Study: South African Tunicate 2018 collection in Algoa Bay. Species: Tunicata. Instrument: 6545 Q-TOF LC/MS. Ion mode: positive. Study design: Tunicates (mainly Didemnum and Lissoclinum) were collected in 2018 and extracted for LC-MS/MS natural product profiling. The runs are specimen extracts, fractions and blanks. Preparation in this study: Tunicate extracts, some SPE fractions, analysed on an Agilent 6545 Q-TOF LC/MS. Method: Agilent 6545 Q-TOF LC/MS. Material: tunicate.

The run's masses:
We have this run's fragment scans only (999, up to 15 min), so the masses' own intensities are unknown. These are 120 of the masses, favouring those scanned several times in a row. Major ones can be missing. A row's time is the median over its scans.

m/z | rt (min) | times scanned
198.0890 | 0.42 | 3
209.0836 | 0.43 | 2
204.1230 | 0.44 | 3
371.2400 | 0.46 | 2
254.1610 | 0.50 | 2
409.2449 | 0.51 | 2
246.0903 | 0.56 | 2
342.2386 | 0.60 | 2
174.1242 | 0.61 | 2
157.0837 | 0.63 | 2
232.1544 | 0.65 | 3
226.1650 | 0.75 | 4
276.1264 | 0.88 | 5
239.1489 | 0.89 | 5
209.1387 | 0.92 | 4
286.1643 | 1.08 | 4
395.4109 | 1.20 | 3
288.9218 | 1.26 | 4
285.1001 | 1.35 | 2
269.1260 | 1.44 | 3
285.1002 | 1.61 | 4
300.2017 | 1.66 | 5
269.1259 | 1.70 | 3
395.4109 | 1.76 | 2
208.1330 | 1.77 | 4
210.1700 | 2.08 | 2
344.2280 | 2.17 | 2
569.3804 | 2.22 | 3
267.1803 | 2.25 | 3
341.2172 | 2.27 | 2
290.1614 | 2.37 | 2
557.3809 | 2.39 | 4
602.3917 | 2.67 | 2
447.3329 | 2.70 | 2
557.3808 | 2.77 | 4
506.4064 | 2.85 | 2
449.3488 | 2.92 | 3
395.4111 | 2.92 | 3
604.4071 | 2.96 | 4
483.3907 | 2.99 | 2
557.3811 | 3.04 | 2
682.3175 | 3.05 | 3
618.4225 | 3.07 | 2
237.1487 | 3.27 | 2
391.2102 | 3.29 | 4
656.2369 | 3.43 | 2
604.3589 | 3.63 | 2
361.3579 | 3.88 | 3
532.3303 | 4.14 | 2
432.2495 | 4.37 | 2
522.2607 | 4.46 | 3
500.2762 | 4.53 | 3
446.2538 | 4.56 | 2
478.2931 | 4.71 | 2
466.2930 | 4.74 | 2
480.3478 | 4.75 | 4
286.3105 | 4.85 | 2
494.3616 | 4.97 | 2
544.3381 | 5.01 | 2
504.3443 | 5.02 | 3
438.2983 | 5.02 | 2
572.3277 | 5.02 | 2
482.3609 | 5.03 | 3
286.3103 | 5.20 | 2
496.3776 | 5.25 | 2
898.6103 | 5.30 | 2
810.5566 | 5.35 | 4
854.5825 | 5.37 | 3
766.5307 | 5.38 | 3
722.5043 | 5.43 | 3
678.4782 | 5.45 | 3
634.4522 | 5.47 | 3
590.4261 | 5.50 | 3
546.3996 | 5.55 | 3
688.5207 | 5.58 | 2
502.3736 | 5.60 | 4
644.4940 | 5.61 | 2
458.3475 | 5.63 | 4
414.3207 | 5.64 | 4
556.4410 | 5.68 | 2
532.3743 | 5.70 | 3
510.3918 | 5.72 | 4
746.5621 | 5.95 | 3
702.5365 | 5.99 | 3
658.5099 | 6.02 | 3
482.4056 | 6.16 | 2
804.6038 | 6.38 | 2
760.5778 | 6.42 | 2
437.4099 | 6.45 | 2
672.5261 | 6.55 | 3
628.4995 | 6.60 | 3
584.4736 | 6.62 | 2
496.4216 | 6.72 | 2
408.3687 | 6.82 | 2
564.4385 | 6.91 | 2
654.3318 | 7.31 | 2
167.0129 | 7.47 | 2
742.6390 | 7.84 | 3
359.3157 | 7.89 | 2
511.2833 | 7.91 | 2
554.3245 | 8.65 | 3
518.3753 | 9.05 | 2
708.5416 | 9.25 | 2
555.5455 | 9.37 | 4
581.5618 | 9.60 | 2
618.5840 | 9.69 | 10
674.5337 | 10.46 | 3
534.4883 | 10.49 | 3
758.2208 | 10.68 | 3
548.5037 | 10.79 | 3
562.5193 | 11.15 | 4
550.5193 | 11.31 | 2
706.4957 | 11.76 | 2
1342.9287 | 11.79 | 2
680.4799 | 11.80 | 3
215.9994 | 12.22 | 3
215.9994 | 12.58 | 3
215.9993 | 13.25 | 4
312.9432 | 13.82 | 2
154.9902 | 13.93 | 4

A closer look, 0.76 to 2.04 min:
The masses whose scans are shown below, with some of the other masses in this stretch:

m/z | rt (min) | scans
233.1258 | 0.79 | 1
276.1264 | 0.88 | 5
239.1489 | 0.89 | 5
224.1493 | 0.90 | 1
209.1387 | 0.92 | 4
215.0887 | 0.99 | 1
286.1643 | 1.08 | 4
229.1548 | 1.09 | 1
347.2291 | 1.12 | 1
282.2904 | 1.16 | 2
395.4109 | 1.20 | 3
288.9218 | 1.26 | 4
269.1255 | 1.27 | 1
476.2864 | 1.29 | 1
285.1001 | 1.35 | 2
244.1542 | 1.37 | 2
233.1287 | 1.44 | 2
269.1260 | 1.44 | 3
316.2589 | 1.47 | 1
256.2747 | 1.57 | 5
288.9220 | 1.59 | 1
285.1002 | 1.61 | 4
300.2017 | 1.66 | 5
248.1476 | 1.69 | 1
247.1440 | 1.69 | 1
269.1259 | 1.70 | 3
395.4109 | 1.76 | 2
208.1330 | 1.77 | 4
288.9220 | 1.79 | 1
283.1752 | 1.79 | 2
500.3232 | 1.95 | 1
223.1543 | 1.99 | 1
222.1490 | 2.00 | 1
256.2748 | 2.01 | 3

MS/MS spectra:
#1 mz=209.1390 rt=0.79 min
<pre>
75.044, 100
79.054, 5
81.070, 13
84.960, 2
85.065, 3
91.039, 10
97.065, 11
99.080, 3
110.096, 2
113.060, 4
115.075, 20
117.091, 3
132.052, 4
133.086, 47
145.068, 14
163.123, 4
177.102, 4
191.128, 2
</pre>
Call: C9H21O5+; most likely C9H20O5 as [M+H]+. No structure assigned. Estimated probability 0.98. Likely class: Glycerolipids.
Chance of each structure for C9H20O5 [M+H]+: 3-[2-(2-hydroxypropoxy)propoxy]propane-1,2-diol, CC(O)COC(C)COCC(O)CO 0.34; 2,3-bis(2-hydroxypropoxy)propan-1-ol, CC(O)COCC(CO)OCC(C)O 0.05; CC(O)COCC(C)OCC(O)CO (in silico) 0.03; 1,3-bis(2-hydroxypropoxy)propan-2-ol, CC(O)COCC(O)COCC(C)O 0.03; not listed 0.55
Peak formulas, by exact mass: m/z 75.044 C3H7O2+; m/z 79.054 C6H7+; m/z 81.070 C6H9+; m/z 91.039 C3H7O3+; m/z 97.065 C6H9O+; m/z 115.075 C6H11O2+; m/z 133.086 C6H13O3+ loss of C3H8O2

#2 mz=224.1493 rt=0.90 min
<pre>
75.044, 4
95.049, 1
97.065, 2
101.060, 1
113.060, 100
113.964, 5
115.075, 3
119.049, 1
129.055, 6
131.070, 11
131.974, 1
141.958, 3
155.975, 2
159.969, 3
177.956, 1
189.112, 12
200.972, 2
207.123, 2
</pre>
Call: Best ion formula, uncertain: C9H22NO5+. Estimated probability 0.82.
Chance of each structure for C9H18O5 [M+NH4]+: 2-(hydroxymethyl)-4-(2-methoxyethoxy)-5-methyloxolan-3-ol, COCCOC1C(C)OC(CO)C1O 0.08; 2-(dimethoxymethyl)-2,5-dimethoxyoxolane, COC1CCC(OC)(C(OC)OC)O1 0.06; CC(C)(O)OC1CCC(C(O)CO)O1 0.06; not listed 0.80
Peak formulas, by exact mass: m/z 75.044 C3H7O2+; m/z 113.060 C6H9O2+; m/z 129.055 C6H9O3+; m/z 131.070 C6H11O3+; m/z 189.112 C9H17O4+ loss of H2O + NH3

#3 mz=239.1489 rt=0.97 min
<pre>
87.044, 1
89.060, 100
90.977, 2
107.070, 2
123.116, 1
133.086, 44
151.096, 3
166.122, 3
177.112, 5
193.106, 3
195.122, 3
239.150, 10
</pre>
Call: Likely pentaethylene glycol, OCCOCCOCCOCCOCCO (C10H22O6, [M+H]+). Estimated probability 0.90.
Chance of each structure for C10H22O6 [M+H]+: pentaethylene glycol, OCCOCCOCCOCCOCCO 0.90; not listed 0.10
Peak formulas, by exact mass: m/z 89.060 C4H9O2+ (*CCOCCO); m/z 133.086 C6H13O3+ (*CCOCCOCCO); m/z 177.112 C8H17O4+ (*CCOCCOCCOCCO); m/z 239.150 precursor

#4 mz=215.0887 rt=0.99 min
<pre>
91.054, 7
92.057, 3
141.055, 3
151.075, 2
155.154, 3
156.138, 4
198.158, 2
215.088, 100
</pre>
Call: [M+H]+ of C14H14S; best candidate, uncertain: Dibenzyl sulfide, c1ccc(CSCc2ccccc2)cc1.

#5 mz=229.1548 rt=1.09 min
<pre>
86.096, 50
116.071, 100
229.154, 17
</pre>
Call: C11H21N2O3+; most likely C11H20N2O3 as [M+H]+. No structure assigned. Estimated probability 0.99. Likely class: Carboxylic acids and derivatives.
Chance of each structure for C11H20N2O3 [M+H]+: H-Ile-Pro-OH, CCC(C)C(N)C(=O)N1CCCC1C(=O)O 0.29; Leucylproline, CC(C)CC(N)C(=O)N1CCCC1C(=O)O 0.17; not listed 0.54
Peak formulas, by exact mass: m/z 86.096 C5H12N+; m/z 116.071 C5H10NO2+; m/z 229.154 precursor

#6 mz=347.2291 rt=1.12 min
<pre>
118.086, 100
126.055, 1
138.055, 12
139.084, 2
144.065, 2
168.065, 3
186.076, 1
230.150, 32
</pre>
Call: Best ion formula, uncertain: C15H31N4O5+. This ion alone may not settle the call. Estimated probability 0.66.
Peak formulas, by exact mass: m/z 118.086 C5H12NO2+; m/z 138.055 C7H8NO2+; m/z 230.150 C10H20N3O3+

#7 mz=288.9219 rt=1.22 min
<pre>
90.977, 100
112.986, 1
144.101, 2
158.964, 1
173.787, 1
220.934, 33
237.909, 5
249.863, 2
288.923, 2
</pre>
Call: Reads as inorganic or metal-containing ion. Estimated probability 0.80.

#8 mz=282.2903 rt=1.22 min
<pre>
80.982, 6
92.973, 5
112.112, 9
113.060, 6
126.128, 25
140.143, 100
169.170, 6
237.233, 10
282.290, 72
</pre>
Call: Composition C17H36N3+; not identified further. Possibly formed in the source. Estimated probability 1.00.
Peak formulas, by exact mass: m/z 112.112 C7H14N+; m/z 126.128 C8H16N+; m/z 140.143 C9H18N+; m/z 169.170 C10H21N2+; m/z 237.233 C15H29N2+ loss of C2H7N; m/z 282.290 precursor

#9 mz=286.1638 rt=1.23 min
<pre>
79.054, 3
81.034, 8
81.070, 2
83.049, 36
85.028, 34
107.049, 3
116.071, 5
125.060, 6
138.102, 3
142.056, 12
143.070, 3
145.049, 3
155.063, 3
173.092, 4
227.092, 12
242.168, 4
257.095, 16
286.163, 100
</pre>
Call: By mass alone: 143.070 C7H11O3+, 138.102 C7H12N3+, 125.060 C7H9O2+, 116.071 C5H10NO2+, 107.049 C7H7O+, 85.028 C4H5O2+, 83.049 C5H7O+, 81.070 C6H9+, 81.034 C5H5O+, 79.054 C6H7+.

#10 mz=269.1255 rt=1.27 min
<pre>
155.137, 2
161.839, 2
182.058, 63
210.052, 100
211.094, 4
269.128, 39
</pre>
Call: Best ion formula, uncertain: C14H18N2NaO2+. This ion alone may not settle the call. Estimated probability 0.72.
Peak formulas, by exact mass: m/z 182.058 C10H9NNaO+ loss of C4H9NO; m/z 210.052 C11H9NNaO2+ loss of C3H9N; m/z 269.128 precursor

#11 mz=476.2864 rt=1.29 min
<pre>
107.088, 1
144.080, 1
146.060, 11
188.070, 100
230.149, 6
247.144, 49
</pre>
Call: Unknown.

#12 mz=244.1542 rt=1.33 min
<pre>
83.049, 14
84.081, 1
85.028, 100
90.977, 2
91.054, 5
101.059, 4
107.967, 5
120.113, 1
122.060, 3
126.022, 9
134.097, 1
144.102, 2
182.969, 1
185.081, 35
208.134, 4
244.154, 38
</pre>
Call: [M]+ of CAR 5:1, C12H22NO4; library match, given at the level the spectrum supports.
Peak formulas, by exact mass: m/z 83.049 C5H7O+; m/z 85.028 C4H5O2+; m/z 101.059 C5H9O2+; m/z 144.102 C7H14NO2+; m/z 185.081 C9H13O4+ loss of C3H9N; m/z 244.154 precursor

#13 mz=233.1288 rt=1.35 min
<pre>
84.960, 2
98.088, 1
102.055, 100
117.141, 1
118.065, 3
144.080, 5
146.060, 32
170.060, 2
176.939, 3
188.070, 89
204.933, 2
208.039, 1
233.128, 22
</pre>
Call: Likely 2-(dimethylamino)-3-(1H-indol-3-yl)propanoic acid, CN(C)C(Cc1c[nH]c2ccccc12)C(=O)O (C13H16N2O2, [M+H]+). Estimated probability 0.78. Likely class: Indoles and derivatives.
Chance of each structure for C13H16N2O2 [M+H]+: 2-(dimethylamino)-3-(1H-indol-3-yl)propanoic acid, CN(C)C(Cc1c[nH]c2ccccc12)C(=O)O 0.78; not listed 0.22
Peak formulas, by exact mass: m/z 102.055 C4H8NO2+ (*C(C(=O)O)N(C)C); m/z 144.080 C10H10N+ loss of C3H7NO2; m/z 146.060 C9H8NO+ loss of C4H9NO; m/z 188.070 C11H10NO2+ loss of C2H7N; m/z 233.128 precursor

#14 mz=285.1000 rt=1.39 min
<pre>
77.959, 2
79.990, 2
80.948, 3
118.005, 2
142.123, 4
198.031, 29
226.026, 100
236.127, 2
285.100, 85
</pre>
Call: Best ion formula, uncertain: C14H18KN2O2+. This ion alone may not settle the call. Estimated probability 0.86.
Peak formulas, by exact mass: m/z 198.031 C10H9KNO+ loss of C4H9NO; m/z 226.026 C11H9KNO2+ loss of C3H9N; m/z 285.100 precursor

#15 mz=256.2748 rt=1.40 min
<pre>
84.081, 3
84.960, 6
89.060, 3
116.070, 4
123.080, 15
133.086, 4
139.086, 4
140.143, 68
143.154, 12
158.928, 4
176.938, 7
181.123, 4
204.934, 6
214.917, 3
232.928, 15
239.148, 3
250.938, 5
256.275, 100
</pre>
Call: By mass alone: 143.154 C8H19N2+, 140.143 C9H18N+.

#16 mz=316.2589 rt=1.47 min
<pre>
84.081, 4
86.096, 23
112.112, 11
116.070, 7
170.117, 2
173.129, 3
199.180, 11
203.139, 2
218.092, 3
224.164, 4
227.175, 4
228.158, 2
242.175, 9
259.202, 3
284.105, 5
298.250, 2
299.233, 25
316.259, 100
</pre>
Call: C16H34N3O3+; most likely C16H33N3O3 as [M+H]+. No structure assigned. Estimated probability 0.89.
Chance of each structure for C16H33N3O3 [M+H]+: NCCCNCCCCNC(=O)CCCCCCCC(=O)O (in silico) 0.12; NCCCCNCCCNC(=O)CCCCCCCC(=O)O (in silico) 0.04; not listed 0.84
Peak formulas, by exact mass: m/z 84.081 C5H10N+; m/z 86.096 C5H12N+; m/z 112.112 C7H14N+; m/z 116.070 C5H10NO2+; m/z 170.117 C9H16NO2+; m/z 173.129 C8H17N2O2+; m/z 199.180 C11H23N2O+; m/z 203.139 C9H19N2O3+; m/z 224.164 C13H22NO2+; m/z 227.175 C12H23N2O2+ loss of C4H11NO; m/z 242.175 C13H24NO3+ loss of C3H10N2; m/z 259.202 C13H27N2O3+ loss of C3H7N; m/z 299.233 C16H31N2O3+ loss of NH3; m/z 316.259 precursor

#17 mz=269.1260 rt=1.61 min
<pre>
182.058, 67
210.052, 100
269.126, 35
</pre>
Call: Likely Hypaphorine, C[N+](C)(C)C(Cc1c[nH]c2ccccc12)C(=O)O (C14H18N2O2, [M+Na]+). Estimated probability 0.81.
Chance of each structure: Hypaphorine, C[N+](C)(C)C(Cc1c[nH]c2ccccc12)C(=O)O as [M+Na]+ 0.81; 3-(1H-indol-3-yl)-2-(propylamino)propanoic acid, CCCNC(Cc1c[nH]c2ccccc12)C(=O)O as [M+Na]+ 0.07; not listed 0.12
Peak formulas, by exact mass: m/z 182.058 C10H9NNaO+ loss of C4H9NO; m/z 210.052 C11H9NNaO2+ loss of C3H9N; m/z 269.126 precursor

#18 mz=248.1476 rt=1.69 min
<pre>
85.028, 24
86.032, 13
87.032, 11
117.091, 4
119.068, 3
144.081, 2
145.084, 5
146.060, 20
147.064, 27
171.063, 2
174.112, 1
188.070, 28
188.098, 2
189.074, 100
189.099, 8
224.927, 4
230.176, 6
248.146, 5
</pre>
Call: Composition C14H19N2O2+; not identified further. What was isolated is the M+1 isotope of that ion.

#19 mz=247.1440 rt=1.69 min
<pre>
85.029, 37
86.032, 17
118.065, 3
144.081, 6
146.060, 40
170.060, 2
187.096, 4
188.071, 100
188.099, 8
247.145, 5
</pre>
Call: Appears at about the same time as scan 17, and together they fit one molecule, C14H18N2O2, as [M+Na]+ there and [M+H]+ here. That would make the ion C14H19N2O2+.
Peak formulas, by exact mass: m/z 85.029 C4H5O2+; m/z 144.081 C10H10N+; m/z 146.060 C9H8NO+; m/z 188.071 C11H10NO2+ loss of C3H9N; m/z 247.145 precursor

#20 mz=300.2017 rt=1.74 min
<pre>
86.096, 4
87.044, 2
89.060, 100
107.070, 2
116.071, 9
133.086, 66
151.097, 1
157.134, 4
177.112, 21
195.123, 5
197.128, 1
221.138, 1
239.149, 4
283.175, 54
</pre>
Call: Hexaethylene glycol, OCCOCCOCCOCCOCCOCCO; C12H26O7, [M+NH4]+. No standard was run. Estimated probability 0.94. Likely class: Organooxygen compounds.
Chance of each structure for C12H26O7 [M+NH4]+: Hexaethylene glycol, OCCOCCOCCOCCOCCOCCO 0.94; not listed 0.06
Peak formulas, by exact mass: m/z 89.060 C4H9O2+ (*CCOCCO); m/z 133.086 C6H13O3+ (*CCOCCOCCO); m/z 195.123 C8H19O5+ (*OCCOCCOCCOCCO); m/z 283.175 C12H27O7+ loss of NH3

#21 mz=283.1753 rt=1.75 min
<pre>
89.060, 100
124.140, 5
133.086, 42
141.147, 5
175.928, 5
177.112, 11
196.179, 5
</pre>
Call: Likely Hexaethylene glycol, OCCOCCOCCOCCOCCOCCO (C12H26O7, [M+H]+). Estimated probability 0.82.
Chance of each structure for C12H26O7 [M+H]+: Hexaethylene glycol, OCCOCCOCCOCCOCCOCCO 0.82; not listed 0.18
Peak formulas, by exact mass: m/z 89.060 C4H9O2+ (*CCOCCO); m/z 133.086 C6H13O3+ (*CCOCCOCCO); m/z 177.112 C8H17O4+ (*CCOCCOCCOCCO)

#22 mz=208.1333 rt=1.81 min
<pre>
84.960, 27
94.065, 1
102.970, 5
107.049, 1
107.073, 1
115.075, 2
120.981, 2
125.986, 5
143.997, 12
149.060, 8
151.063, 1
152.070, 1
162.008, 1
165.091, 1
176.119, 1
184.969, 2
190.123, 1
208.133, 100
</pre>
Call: Best ion formula, uncertain: C12H18NO2+.

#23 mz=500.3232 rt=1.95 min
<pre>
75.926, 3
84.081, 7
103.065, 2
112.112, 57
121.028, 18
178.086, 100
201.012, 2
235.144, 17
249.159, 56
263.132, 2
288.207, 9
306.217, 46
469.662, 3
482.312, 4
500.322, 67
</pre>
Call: C27H42N5O4+; most likely C27H41N5O4 as [M+H]+. No structure assigned. Estimated probability 0.99.
Chance of each structure for C27H41N5O4 [M+H]+: O=C(NCCCNCCCCNCCCNCCCNC(=O)c1ccc(O)cc1)c1ccc(O)cc1 (in silico) 0.12; not listed 0.88
Peak formulas, by exact mass: m/z 84.081 C5H10N+; m/z 112.112 C7H14N+; m/z 121.028 C7H5O2+; m/z 178.086 C10H12NO2+; m/z 235.144 C13H19N2O2+; m/z 249.159 C14H21N2O2+; m/z 288.207 C17H26N3O+; m/z 306.217 C17H28N3O2+; m/z 500.322 precursor

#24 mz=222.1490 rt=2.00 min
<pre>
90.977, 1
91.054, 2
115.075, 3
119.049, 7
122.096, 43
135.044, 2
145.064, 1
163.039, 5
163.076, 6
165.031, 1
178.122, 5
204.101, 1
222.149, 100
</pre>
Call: Composition C13H20NO2+; not identified further. Estimated probability 0.99.
Peak formulas, by exact mass: m/z 115.075 C6H11O2+; m/z 119.049 C8H7O+; m/z 122.096 C8H12N+; m/z 163.076 C10H11O2+ loss of C3H9N; m/z 178.122 C11H16NO+ loss of C2H4O; m/z 222.149 precursor

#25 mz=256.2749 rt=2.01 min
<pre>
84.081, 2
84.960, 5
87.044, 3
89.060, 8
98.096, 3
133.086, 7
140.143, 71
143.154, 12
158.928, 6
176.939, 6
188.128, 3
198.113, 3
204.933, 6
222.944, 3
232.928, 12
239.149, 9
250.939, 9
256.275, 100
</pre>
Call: By mass alone: 143.154 C8H19N2+, 140.143 C9H18N+.

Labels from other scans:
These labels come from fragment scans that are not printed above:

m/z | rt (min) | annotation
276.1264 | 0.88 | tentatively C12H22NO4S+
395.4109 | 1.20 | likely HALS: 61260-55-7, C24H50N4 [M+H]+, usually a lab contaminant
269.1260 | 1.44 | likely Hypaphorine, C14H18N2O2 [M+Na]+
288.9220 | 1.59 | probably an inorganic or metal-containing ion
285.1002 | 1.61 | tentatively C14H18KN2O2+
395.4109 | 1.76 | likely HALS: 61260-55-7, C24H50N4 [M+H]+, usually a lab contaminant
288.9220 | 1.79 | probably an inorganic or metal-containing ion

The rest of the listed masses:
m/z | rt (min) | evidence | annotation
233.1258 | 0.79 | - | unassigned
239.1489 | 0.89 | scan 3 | likely pentaethylene glycol, C10H22O6 [M+H]+, usually a lab contaminant
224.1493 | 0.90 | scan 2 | tentatively C9H22NO5+
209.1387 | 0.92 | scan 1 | probably C9H20O5 [M+H]+
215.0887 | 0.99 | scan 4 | tentatively Dibenzyl sulfide, C14H14S [M+H]+
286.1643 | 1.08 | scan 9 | unassigned
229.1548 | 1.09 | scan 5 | probably C11H20N2O3 [M+H]+
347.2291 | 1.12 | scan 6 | tentatively C15H31N4O5+
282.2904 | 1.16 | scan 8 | C17H36N3+
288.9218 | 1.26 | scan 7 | probably an inorganic or metal-containing ion
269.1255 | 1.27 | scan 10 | tentatively C14H18N2NaO2+
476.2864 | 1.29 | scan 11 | unassigned
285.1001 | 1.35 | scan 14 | tentatively C14H18KN2O2+
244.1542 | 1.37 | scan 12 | putatively CAR 5:1, C12H22NO4 [M]+
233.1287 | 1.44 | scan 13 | likely 2-(dimethylamino)-3-(1H-indol-3-yl)propanoic acid, C13H16N2O2 [M+H]+
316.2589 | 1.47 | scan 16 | probably C16H33N3O3 [M+H]+
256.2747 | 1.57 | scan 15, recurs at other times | unassigned (perhaps background, or a peak's tail)
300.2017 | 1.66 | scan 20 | Hexaethylene glycol, C12H26O7 [M+NH4]+, usually a lab contaminant
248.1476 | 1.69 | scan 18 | perhaps an isotope peak of C14H19N2O2+
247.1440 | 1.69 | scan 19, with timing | probably [M+H]+ of the molecule that gives 269.1259 (likely Hypaphorine)
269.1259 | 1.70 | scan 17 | likely Hypaphorine, C14H18N2O2 [M+Na]+
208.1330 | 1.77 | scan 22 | tentatively C12H18NO2+
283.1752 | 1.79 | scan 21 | likely Hexaethylene glycol, C12H26O7 [M+H]+, usually a lab contaminant
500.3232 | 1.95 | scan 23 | probably C27H41N5O4 [M+H]+
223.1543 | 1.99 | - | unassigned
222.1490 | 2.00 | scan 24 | C13H20NO2+
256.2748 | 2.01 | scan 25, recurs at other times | unassigned (perhaps background, or a peak's tail)

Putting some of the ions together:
- At 1.70 min, 2 masses probably come from one molecule, likely Hypaphorine (C14H18N2O2): 269.1259 [M+Na]+ and 247.1440 [M+H]+.